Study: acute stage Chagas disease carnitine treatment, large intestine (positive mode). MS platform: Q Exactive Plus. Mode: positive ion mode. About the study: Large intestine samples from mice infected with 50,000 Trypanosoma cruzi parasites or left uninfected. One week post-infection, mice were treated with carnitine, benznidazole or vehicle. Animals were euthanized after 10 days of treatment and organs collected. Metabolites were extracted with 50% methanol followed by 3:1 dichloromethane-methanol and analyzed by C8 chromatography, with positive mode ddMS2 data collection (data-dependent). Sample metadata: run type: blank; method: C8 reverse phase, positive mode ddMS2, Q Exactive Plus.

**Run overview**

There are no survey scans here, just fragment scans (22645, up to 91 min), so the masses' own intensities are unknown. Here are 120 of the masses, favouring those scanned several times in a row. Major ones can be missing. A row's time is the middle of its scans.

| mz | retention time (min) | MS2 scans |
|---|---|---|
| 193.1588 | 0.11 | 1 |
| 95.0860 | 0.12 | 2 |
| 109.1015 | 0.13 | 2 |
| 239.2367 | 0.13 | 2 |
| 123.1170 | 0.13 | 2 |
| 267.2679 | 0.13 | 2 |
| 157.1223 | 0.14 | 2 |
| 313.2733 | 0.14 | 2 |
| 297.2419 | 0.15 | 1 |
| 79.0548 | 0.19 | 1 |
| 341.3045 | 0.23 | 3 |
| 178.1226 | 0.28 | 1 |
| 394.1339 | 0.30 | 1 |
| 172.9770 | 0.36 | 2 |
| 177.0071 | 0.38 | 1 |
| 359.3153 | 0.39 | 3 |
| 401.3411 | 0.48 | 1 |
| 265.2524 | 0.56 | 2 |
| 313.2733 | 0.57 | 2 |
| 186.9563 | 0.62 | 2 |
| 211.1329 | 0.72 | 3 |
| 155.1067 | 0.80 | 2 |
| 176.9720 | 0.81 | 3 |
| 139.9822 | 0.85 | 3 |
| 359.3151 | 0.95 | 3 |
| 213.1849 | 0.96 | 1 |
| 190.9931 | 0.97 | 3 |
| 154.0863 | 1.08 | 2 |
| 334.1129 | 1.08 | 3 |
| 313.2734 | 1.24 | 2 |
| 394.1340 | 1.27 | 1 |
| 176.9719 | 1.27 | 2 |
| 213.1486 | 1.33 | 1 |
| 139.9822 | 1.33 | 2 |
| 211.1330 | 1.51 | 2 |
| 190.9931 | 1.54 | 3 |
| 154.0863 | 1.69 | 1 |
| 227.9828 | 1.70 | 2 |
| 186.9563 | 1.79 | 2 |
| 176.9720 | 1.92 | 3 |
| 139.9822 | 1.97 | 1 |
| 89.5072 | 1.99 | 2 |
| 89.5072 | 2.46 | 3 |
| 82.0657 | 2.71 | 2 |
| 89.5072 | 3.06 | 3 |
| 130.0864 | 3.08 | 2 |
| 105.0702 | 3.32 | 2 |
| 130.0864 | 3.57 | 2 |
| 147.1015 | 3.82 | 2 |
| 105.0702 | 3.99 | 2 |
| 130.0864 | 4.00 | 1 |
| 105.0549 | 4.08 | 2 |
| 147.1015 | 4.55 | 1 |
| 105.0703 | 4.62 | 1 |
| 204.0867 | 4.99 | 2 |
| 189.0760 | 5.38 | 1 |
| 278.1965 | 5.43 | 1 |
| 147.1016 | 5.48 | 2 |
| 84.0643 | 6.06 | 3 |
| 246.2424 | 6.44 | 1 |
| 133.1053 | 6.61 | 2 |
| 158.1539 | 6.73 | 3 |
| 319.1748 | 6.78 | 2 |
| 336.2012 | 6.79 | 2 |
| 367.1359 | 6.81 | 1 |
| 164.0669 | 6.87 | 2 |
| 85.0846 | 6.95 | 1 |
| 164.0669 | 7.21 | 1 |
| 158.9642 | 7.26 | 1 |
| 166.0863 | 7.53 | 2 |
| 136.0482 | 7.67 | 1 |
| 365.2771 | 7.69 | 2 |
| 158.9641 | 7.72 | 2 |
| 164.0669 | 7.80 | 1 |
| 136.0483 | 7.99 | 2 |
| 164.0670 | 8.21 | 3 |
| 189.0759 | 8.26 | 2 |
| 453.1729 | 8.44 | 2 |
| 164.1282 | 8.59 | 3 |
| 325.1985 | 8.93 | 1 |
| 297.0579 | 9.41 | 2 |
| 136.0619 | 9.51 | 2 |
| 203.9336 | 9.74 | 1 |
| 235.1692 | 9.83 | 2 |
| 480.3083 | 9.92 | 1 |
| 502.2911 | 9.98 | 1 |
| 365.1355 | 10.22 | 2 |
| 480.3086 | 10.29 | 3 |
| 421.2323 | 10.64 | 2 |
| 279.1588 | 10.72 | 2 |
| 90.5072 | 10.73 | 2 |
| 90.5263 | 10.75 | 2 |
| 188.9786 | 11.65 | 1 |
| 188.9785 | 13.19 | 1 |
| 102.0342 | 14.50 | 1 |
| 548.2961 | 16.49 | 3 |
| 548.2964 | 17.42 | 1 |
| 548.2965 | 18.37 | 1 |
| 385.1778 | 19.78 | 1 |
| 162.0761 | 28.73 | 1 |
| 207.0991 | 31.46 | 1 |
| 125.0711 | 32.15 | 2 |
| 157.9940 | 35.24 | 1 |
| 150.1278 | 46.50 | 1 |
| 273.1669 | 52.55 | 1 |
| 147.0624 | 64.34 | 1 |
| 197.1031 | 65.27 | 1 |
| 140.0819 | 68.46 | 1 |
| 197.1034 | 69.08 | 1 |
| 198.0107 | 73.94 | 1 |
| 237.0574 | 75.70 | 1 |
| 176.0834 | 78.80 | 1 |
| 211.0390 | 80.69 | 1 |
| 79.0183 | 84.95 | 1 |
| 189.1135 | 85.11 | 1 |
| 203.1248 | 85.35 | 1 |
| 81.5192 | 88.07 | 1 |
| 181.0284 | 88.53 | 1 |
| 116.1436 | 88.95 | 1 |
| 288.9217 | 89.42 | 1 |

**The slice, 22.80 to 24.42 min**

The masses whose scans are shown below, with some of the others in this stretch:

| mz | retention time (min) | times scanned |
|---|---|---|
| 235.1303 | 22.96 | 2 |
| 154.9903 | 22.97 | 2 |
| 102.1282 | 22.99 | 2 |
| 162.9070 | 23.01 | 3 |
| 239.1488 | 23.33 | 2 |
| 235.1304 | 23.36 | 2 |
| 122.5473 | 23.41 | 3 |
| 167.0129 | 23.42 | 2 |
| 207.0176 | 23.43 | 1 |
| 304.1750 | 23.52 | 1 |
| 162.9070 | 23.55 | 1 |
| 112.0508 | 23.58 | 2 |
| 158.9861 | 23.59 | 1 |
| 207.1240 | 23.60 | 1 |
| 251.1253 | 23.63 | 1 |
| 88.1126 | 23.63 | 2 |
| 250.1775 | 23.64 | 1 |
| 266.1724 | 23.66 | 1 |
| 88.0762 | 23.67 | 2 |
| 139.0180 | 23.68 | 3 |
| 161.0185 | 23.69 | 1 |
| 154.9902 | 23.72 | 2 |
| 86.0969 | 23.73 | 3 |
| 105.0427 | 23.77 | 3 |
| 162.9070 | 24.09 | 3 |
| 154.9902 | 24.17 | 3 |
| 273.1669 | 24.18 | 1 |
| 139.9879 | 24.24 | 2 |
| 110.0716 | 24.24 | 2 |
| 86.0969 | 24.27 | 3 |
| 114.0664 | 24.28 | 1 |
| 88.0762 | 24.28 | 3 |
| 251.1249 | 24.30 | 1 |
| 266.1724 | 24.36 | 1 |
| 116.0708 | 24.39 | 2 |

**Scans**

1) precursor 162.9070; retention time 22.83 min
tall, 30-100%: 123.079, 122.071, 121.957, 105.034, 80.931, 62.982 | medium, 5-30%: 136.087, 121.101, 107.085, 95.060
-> No confident formula. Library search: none.

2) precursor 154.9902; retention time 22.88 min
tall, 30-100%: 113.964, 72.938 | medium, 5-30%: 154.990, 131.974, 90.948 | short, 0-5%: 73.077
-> Likely inorganic or metal-containing ion. Confidence 0.80.

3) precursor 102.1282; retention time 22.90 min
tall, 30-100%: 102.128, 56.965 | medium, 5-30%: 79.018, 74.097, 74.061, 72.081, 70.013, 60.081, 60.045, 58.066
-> Precursor loses C2H4 to 74.097, C3H6 to 60.081. No confident formula. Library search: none.

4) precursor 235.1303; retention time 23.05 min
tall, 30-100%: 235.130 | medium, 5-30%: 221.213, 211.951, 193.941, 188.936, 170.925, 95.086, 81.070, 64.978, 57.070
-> Tentative composition C12H20NaO3+. The call may need more than this one scan.

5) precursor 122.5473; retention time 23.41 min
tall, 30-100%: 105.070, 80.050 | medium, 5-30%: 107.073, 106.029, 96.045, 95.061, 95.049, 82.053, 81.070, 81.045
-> No confident formula. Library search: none.

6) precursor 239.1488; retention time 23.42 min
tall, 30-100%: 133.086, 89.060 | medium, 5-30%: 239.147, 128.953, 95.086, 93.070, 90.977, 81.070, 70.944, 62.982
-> [M+H]+ of C10H22O6; probably pentaethylene glycol, OCCOCCOCCOCCOCCO or a near isomer. Confidence 0.79. Likely class: Organooxygen compounds.
Ranked candidates for C10H22O6 [M+H]+:
pentaethylene glycol, OCCOCCOCCOCCOCCO: 0.43
other: 0.57
Peaks:
81.070: C6H9+
89.060: C4H9O2+
93.070: C7H9+
95.086: C7H11+
133.086: C6H13O3+
239.147: precursor

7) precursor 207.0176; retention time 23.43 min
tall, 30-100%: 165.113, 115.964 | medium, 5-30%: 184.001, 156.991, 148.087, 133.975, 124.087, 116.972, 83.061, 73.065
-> By mass alone: 83.061 C4H7N2+. No confident formula. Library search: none.

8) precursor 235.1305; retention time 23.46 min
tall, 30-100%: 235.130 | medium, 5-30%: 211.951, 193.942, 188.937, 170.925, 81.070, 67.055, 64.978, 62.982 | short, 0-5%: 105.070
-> By mass alone: 81.070 C6H9+, 67.055 C5H7+. No confident formula. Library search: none.

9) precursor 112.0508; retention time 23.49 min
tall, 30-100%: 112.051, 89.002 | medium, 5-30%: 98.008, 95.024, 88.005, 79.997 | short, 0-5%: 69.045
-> Tentative composition C4H6N3O+. Much of the strong signal is not assigned to this ion.

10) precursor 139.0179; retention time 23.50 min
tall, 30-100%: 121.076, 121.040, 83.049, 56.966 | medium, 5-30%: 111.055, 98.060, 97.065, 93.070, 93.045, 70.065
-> No confident formula. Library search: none.

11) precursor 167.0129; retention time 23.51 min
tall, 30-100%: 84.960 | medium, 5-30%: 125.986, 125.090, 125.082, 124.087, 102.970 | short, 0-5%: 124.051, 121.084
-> Likely inorganic or metal-containing ion. Confidence 0.80.

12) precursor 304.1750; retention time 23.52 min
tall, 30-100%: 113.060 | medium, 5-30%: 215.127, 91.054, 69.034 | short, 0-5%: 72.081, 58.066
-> [M+NH4]+ of C14H22O6, probably C=C(C)C(=O)OCCOCCOCCOC(=O)C(=C)C. Confidence 0.74. Likely class: Carboxylic acids and derivatives.
Ranked candidates for C14H22O6 [M+NH4]+:
C=C(C)C(=O)OCCOCCOCCOC(=O)C(=C)C: 0.74
other: 0.26
Peaks:
69.034: C4H5O+ (*C(=O)C(=C)C)
91.054: C7H7+
113.060: C6H9O2+ (*CCOC(=O)C(=C)C)
215.127: C11H19O4+ (loss of C3H7NO2)

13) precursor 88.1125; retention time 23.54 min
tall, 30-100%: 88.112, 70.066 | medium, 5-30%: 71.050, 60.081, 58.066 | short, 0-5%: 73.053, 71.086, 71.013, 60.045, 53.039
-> C5H14N+; most likely C5H13N as [M+H]+. No structure assigned.

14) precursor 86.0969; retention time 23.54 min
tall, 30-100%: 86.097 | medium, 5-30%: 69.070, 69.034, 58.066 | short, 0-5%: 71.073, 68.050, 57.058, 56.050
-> Precursor loses NH3 to 69.070, C2H4 to 58.066. No confident formula. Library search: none.

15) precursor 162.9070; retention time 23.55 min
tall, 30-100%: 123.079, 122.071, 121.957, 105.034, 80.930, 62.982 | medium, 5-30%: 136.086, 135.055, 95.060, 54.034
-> No confident formula. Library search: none.

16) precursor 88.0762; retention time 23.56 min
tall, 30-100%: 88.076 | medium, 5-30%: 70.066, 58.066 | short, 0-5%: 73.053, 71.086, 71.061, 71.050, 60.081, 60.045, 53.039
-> C4H10NO+; most likely C4H9NO as [M+H]+. No structure assigned. Confidence 0.82.
Ranked candidates for C4H9NO [M+H]+:
2-methylazetidin-2-ol, CC1(O)CCN1: 0.07
3-aminobut-3-en-2-ol, C=C(N)C(C)O: 0.05
1-imino-2-methylpropan-2-ol, CC(C)(O)C=N: 0.03
other: 0.85
Peaks:
53.039: C4H5+ (loss of H2O + NH3)
58.066: C3H8N+ (loss of CH2O)
60.045: C2H6NO+ (loss of C2H4)
60.081: C3H10N+ (loss of CO)
70.066: C4H8N+ (loss of H2O)
71.050: C4H7O+ (loss of NH3)
88.076: precursor

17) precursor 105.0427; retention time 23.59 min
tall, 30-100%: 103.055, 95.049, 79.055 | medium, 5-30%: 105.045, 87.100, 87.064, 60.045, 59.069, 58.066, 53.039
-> No confident formula. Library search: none.

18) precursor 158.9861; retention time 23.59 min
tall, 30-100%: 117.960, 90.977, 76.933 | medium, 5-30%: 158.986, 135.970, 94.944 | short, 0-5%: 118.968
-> Likely inorganic or metal-containing ion. Confidence 0.80.

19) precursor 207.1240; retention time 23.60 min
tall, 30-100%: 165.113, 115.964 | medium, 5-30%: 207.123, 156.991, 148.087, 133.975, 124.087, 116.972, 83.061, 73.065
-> The ion is C10H15N4O+.

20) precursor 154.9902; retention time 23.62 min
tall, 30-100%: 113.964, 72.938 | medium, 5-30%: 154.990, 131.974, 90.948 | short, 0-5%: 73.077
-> Likely inorganic or metal-containing ion. Confidence 0.80.

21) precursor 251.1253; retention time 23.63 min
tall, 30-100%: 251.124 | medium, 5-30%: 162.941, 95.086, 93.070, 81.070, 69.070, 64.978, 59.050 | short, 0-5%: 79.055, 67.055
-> Tentative composition C12H20NaO4+. The call may need more than this one scan. Confidence 0.63.
Peaks:
59.050: C3H7O+
67.055: C5H7+
69.070: C5H9+
79.055: C6H7+
81.070: C6H9+
93.070: C7H9+
95.086: C7H11+
251.124: precursor

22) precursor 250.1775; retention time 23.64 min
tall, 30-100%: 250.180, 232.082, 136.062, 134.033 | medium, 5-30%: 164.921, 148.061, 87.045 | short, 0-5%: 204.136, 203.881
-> Precursor loses C2H6O to 204.136. By mass alone: 148.061 C6H6N5+, 136.062 C5H6N5+, 87.045 C4H7O2+. Possible markers: 136.062 (protonated adenine). No confident formula. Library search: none.

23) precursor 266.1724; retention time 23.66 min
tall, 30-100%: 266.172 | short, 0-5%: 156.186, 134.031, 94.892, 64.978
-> The ion is C13H25NNaO3+. This ion alone may not settle the call.

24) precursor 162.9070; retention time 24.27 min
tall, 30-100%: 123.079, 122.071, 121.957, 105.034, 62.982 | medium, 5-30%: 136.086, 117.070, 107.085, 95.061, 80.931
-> No confident formula. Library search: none.

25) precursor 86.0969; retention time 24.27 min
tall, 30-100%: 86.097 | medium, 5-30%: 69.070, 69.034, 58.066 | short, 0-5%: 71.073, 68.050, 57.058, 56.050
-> Precursor loses NH3 to 69.070, C2H4 to 58.066. No confident formula. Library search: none.

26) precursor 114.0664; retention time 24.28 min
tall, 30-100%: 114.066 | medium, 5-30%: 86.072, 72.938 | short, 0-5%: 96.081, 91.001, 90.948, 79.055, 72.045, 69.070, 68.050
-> Tentatively Creatinine, CN1CC(=O)NC1=N or a related isomer (C4H7N3O, [M+H]+).

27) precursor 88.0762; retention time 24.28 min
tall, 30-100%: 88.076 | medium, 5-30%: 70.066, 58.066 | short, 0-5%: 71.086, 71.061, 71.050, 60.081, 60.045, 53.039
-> C4H10NO+; most likely C4H9NO as [M+H]+. No structure assigned. Confidence 0.82.
Ranked candidates for C4H9NO [M+H]+:
2-methylazetidin-2-ol, CC1(O)CCN1: 0.07
3-aminobut-3-en-2-ol, C=C(N)C(C)O: 0.05
1-imino-2-methylpropan-2-ol, CC(C)(O)C=N: 0.03
other: 0.85
Peaks:
53.039: C4H5+ (loss of H2O + NH3)
58.066: C3H8N+ (loss of CH2O)
60.045: C2H6NO+ (loss of C2H4)
60.081: C3H10N+ (loss of CO)
70.066: C4H8N+ (loss of H2O)
71.050: C4H7O+ (loss of NH3)
88.076: precursor

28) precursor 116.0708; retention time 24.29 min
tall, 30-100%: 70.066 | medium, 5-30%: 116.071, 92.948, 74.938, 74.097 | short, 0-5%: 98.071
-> [M+H]+ of C5H9NO2; probably Proline, O=C(O)C1CCCN1 or a near isomer. Confidence 0.81. Likely class: Carboxylic acids and derivatives.
Ranked candidates for C5H9NO2 [M+H]+:
Proline, O=C(O)C1CCCN1: 0.40
2-(prop-1-enylamino)acetic acid, CC=CNCC(=O)O: 0.03
other: 0.57
Peaks:
70.066: C4H8N+ (loss of CH2O2)
116.071: precursor

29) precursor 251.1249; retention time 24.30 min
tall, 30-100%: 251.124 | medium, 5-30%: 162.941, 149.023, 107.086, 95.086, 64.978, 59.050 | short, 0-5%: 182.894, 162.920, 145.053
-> The ion is C12H20NaO4+. This scan alone may not settle the call.

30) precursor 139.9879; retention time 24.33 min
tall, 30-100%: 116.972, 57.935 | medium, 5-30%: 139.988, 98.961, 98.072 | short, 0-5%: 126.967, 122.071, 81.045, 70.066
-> Likely inorganic or metal-containing ion. Confidence 0.80.

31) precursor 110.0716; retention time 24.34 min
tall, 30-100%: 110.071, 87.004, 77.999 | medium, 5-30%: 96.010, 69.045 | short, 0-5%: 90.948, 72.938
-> C5H8N3+; most likely C5H7N3 as [M+H]+. No structure assigned. Much of the strong signal is not assigned to this ion.

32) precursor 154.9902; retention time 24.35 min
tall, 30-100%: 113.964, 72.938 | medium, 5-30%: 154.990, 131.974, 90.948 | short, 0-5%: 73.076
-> Likely inorganic or metal-containing ion. Confidence 0.80.

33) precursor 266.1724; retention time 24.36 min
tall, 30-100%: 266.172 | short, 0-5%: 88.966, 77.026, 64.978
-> The ion is C13H25NNaO3+. This ion alone may not settle the call.

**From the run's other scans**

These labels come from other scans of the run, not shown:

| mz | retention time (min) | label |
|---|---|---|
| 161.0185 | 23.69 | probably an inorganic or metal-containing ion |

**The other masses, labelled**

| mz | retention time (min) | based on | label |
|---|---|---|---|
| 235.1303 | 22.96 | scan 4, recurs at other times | tentatively C12H20NaO3+ (perhaps background, or a peak's tail) |
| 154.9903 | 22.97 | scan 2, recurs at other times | probably an inorganic or metal-containing ion (perhaps background, or a peak's tail) |
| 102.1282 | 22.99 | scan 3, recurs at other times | unknown (perhaps background, or a peak's tail) |
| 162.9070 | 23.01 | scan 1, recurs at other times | unknown (perhaps background, or a peak's tail) |
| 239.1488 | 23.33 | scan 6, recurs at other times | likely pentaethylene glycol or an isomer, C10H22O6 [M+H]+, usually a lab contaminant (perhaps background, or a peak's tail) |
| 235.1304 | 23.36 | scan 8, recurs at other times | unknown (perhaps background, or a peak's tail) |
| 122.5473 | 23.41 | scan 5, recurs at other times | unknown (perhaps background, or a peak's tail) |
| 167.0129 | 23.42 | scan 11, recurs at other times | probably an inorganic or metal-containing ion (perhaps background, or a peak's tail) |
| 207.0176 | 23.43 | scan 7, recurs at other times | unknown (perhaps background, or a peak's tail) |
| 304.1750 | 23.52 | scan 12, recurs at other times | likely C=C(C)C(=O)OCCOCCOCCOC(=O)C(=C)C, C14H22O6 [M+NH4]+, usually a lab contaminant (perhaps background, or a peak's tail) |
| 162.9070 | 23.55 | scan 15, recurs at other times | unknown (perhaps background, or a peak's tail) |
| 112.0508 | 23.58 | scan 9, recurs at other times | tentatively C4H6N3O+ (the spectrum may be mixed) (perhaps background, or a peak's tail) |
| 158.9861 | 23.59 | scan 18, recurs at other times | probably an inorganic or metal-containing ion (perhaps background, or a peak's tail) |
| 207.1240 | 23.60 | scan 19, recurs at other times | probably C10H15N4O+ (perhaps background, or a peak's tail) |
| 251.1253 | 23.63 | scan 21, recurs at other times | tentatively C12H20NaO4+ (perhaps background, or a peak's tail) |
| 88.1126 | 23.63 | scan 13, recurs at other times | probably C5H13N [M+H]+ (perhaps background, or a peak's tail) |
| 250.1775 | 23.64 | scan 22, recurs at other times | unknown (perhaps background, or a peak's tail) |
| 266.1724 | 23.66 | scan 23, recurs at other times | probably C13H25NNaO3+ (perhaps background, or a peak's tail) |
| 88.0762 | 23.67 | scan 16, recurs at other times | probably C4H9NO [M+H]+ (perhaps background, or a peak's tail) |
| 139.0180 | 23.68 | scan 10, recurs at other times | unknown (perhaps background, or a peak's tail) |
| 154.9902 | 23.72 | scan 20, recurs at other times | probably an inorganic or metal-containing ion (perhaps background, or a peak's tail) |
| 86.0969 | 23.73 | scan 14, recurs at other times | unknown (perhaps background, or a peak's tail) |
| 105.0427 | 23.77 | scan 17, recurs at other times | unknown (perhaps background, or a peak's tail) |
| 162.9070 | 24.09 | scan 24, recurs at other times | unknown (perhaps background, or a peak's tail) |
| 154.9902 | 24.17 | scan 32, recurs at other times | probably an inorganic or metal-containing ion (perhaps background, or a peak's tail) |
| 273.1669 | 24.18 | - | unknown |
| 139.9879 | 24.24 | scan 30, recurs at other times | probably an inorganic or metal-containing ion (perhaps background, or a peak's tail) |
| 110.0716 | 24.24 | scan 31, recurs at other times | probably C5H7N3 [M+H]+ (the spectrum may be mixed) (perhaps background, or a peak's tail) |
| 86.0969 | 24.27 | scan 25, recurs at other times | unknown (perhaps background, or a peak's tail) |
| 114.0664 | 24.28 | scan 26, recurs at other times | tentatively Creatinine or an isomer, C4H7N3O [M+H]+ (perhaps background, or a peak's tail) |
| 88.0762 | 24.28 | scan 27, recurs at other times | probably C4H9NO [M+H]+ (perhaps background, or a peak's tail) |
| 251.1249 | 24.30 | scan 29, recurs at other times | probably C12H20NaO4+ (perhaps background, or a peak's tail) |
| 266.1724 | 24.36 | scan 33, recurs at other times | probably C13H25NNaO3+ (perhaps background, or a peak's tail) |
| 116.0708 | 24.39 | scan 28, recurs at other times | likely Proline or an isomer, C5H9NO2 [M+H]+ (perhaps background, or a peak's tail) |